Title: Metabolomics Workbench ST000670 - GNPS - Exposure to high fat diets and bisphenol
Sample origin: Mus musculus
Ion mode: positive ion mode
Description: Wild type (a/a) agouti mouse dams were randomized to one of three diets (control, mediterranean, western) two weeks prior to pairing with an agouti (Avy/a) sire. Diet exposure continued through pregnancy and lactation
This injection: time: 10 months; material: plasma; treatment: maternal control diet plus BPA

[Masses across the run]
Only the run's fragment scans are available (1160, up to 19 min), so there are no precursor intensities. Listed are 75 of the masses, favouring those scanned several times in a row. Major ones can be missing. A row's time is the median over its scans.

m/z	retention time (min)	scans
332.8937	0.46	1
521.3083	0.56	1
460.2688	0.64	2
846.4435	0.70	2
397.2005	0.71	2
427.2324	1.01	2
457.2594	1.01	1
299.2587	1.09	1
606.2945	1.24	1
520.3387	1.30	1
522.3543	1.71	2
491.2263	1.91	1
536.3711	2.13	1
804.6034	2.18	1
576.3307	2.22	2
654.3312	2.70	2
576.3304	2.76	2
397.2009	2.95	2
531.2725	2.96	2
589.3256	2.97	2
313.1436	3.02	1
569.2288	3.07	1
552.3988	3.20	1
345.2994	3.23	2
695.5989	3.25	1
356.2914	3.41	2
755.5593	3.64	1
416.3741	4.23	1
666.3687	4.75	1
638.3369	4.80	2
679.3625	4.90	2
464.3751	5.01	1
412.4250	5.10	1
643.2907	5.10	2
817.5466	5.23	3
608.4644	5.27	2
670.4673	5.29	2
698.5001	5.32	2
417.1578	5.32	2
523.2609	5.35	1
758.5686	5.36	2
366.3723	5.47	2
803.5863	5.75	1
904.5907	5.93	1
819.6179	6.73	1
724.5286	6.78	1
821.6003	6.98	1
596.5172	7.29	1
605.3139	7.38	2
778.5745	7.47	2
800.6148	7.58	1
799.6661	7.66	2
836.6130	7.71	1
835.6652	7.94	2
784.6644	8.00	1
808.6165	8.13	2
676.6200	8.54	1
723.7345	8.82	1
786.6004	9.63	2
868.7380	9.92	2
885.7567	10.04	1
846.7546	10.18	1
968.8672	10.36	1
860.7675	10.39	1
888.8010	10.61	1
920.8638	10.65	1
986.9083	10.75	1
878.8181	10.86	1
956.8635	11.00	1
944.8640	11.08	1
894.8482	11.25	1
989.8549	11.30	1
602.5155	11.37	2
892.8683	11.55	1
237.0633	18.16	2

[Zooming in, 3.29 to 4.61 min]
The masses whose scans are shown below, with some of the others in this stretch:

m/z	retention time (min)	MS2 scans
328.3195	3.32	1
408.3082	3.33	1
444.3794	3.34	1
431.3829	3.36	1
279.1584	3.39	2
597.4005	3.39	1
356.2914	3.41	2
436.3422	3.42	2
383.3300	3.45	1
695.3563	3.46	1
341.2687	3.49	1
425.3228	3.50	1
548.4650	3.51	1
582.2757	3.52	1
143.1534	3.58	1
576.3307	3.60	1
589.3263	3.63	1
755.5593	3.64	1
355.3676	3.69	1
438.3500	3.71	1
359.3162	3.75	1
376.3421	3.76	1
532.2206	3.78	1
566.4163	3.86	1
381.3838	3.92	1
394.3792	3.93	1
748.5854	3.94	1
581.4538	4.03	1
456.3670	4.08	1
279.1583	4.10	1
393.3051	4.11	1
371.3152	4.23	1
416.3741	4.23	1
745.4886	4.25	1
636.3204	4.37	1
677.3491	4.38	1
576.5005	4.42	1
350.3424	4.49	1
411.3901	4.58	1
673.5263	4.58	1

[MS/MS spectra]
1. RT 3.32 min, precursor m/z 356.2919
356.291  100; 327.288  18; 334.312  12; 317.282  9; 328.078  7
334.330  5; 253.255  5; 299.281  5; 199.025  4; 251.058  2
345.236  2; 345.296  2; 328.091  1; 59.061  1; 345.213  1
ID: Ion formula probably C22H39NNaO+. Another ion of the same compound would help confirm this.

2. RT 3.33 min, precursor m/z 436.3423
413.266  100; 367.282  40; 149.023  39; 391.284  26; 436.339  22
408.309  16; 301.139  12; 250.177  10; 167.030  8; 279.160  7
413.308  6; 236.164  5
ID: Ion formula probably C26H46NO4+.

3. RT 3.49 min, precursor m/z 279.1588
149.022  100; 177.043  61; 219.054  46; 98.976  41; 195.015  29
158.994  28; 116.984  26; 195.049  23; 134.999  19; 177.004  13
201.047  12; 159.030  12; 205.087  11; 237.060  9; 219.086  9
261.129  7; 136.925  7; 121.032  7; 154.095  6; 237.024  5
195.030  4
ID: Ion formula C16H23O4+; adduct and structure open. May be an in-source fragment. Some main peaks are unassigned, so the spectrum may be mixed.

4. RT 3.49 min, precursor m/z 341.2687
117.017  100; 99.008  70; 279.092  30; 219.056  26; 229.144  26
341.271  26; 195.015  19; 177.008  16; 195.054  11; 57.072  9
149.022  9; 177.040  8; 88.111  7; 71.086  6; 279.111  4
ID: Ion C20H37O4+, likely [M+H]+ of C20H36O4; structure open. Likely class: Fatty Acyls.
Structure candidates for C20H36O4 [M+H]+, most likely first: Bis(2-ethylhexyl), CCCCC(CC)COC(=O)C=CC(=O)OCC(CC)CCCC: 0.26; 2-Butenedioic acid (2Z)-, dioctyl ester, CCCCCCCCOC(=O)C=CC(=O)OCCCCCCCC: 0.08; bis(2,4,4-trimethylpentyl) (E)-but-2-enedioate, CC(COC(=O)C=CC(=O)OCC(C)CC(C)(C)C)CC(C)(C)C: 0.07; 1-O-pentyl 4-O-undecyl (Z)-but-2-enedioate, CCCCCCCCCCCOC(=O)C=CC(=O)OCCCCC: 0.07; bis(6-methylheptyl) (Z)-but-2-enedioate, CC(C)CCCCCOC(=O)C=CC(=O)OCCCCCC(C)C: 0.05; none of these: 0.47
Peak formulas, by exact mass: 71.086 C5H11+; 99.008 C4H3O3+; 117.017 C4H5O4+; 229.144 C12H21O4+; 341.271 C20H37O4+ precursor

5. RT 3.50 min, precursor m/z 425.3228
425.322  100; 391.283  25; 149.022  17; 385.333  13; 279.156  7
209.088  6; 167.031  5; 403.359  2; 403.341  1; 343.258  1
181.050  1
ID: Ion C23H46NaO5+, likely [M+Na]+ of C23H46O5; structure open. Another ion of the same compound would help confirm this.
Peak formulas, by exact mass: 385.333 C23H45O4+; 425.322 C23H46NaO5+ precursor

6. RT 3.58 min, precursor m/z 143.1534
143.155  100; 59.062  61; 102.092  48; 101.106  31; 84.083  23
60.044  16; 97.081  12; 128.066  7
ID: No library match. No formula scored well. Mass differences fit C3H6 to 101.106.

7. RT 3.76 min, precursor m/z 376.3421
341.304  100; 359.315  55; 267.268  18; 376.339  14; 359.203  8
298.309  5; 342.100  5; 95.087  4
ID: Ion C21H46NO4+, likely [M+NH4]+ of C21H42O4; structure open. Likely class: Glycerolipids.
Peak formulas, by exact mass: 267.268 C18H35O+; 298.309 C19H40NO+; 341.304 C21H41O3+; 359.315 C21H43O4+; 376.339 C21H46NO4+ precursor

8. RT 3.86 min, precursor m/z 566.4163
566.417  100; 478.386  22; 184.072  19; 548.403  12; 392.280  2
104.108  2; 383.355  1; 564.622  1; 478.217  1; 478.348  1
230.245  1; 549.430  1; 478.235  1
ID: Fragments are those of a lysophosphatidylcholine. Mass fits LPC 21:0, C29H60NO7P, as [M+H]+. Branching and the place of the chain on the backbone are not determined.
Peak formulas, by exact mass: 104.108 C5H14NO+; 184.072 C5H15NO4P+; 478.348 C28H49NO3P+; 548.403 C29H59NO6P+; 566.417 C29H61NO7P+ precursor

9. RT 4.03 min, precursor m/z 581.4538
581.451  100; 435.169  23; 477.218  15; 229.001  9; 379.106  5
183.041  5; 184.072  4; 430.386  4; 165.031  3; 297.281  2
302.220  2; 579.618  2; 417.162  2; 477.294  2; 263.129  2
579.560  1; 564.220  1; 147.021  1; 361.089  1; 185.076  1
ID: Ion formula C36H62NaO4+; adduct and structure open. Another ion of the same compound would help confirm this.

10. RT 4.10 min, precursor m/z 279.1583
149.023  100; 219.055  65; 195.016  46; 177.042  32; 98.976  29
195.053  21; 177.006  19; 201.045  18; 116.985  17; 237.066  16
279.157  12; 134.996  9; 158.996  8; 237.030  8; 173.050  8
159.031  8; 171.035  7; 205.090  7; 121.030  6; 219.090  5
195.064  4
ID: Ion C16H23O4+, likely [M+H]+ of C16H22O4; structure open. Some main peaks are unassigned, so the spectrum may be mixed.

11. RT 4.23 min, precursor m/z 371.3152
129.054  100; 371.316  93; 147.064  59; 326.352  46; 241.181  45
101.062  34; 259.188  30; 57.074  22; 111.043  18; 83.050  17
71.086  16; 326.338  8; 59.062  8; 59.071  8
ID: Ion C22H43O4+, likely [M+H]+ of C22H42O4; structure open. Likely class: Fatty Acyls.
Peak formulas, by exact mass: 71.086 C5H11+; 83.050 C5H7O+; 111.043 C6H7O2+; 129.054 C6H9O3+; 241.181 C14H25O3+; 259.188 C14H27O4+; 371.316 C22H43O4+ precursor

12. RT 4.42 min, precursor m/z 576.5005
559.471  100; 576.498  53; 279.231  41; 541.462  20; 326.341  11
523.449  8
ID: Ion C36H66NO4+, likely [M+NH4]+ of C36H62O4; structure open. Likely class: Fatty Acyls.
Peak formulas, by exact mass: 279.231 C18H31O2+; 326.341 C21H44NO+; 523.449 C36H59O2+; 541.462 C36H61O3+; 559.471 C36H63O4+; 576.498 C36H66NO4+ precursor

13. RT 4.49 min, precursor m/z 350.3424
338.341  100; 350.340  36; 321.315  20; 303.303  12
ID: Ion formula probably C23H44NO+.
Peak formulas, by exact mass: 303.303 C22H39+; 321.315 C22H41O+; 350.340 C23H44NO+ precursor

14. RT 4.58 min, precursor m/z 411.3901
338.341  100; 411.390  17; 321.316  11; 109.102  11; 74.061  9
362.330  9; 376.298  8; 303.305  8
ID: Ion formula probably C25H51N2O2+.
Peak formulas, by exact mass: 74.061 C3H8NO+; 109.102 C8H13+; 303.305 C22H39+; 321.316 C22H41O+; 338.341 C22H44NO+; 411.390 C25H51N2O2+ precursor

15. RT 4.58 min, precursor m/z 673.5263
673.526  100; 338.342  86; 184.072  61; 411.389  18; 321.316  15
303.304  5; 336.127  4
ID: Lipid: SM 32:2;O2 (C37H73N2O6P, [M+H]+).
Peak formulas, by exact mass: 184.072 C5H15NO4P+; 303.304 C22H39+; 321.316 C22H41O+; 338.342 C22H44NO+; 673.526 C37H74N2O6P+ precursor

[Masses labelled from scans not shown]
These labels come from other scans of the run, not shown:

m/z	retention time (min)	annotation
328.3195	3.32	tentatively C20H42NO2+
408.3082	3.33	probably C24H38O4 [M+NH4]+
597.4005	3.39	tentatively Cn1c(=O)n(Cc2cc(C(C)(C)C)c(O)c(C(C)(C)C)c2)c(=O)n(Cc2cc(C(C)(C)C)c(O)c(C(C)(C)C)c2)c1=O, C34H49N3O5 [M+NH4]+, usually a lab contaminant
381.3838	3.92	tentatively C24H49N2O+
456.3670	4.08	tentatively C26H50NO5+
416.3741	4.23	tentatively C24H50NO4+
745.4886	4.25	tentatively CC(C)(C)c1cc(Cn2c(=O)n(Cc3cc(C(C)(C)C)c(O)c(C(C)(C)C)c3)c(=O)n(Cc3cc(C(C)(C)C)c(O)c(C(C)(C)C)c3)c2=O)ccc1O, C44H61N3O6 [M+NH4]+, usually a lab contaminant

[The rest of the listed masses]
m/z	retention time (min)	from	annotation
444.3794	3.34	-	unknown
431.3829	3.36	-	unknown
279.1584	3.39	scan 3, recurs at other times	probably C16H23O4+ (the spectrum may be mixed) (perhaps background, or a peak's tail)
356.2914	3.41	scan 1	tentatively C22H39NNaO+
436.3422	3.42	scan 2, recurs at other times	tentatively C26H46NO4+ (perhaps background, or a peak's tail)
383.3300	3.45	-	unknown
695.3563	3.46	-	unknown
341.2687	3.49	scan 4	probably C20H36O4 [M+H]+
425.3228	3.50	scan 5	probably C23H46O5 [M+Na]+
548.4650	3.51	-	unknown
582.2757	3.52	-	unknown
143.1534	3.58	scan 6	unknown
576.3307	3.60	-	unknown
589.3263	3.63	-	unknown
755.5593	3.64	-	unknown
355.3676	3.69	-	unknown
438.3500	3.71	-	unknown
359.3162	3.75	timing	probably [M+H]+ of the molecule that gives 376.3421 (C21H42O4)
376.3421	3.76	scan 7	probably C21H42O4 [M+NH4]+
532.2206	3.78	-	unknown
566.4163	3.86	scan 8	LPC 21:0, C29H60NO7P [M+H]+
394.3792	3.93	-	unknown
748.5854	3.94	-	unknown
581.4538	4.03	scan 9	probably C36H62NaO4+
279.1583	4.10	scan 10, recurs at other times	probably C16H22O4 [M+H]+ (the spectrum may be mixed) (perhaps background, or a peak's tail)
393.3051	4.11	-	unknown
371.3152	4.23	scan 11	probably C22H42O4 [M+H]+
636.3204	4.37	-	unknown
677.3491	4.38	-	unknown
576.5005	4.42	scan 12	probably C36H62O4 [M+NH4]+
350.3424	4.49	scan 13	tentatively C23H44NO+
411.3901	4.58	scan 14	tentatively C25H51N2O2+
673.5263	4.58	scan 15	SM 32:2;O2, C37H73N2O6P [M+H]+

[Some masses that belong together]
- At 3.76 min, 2 masses probably come from one molecule, C21H42O4: 376.3421 [M+NH4]+ and 359.3162 [M+H]+.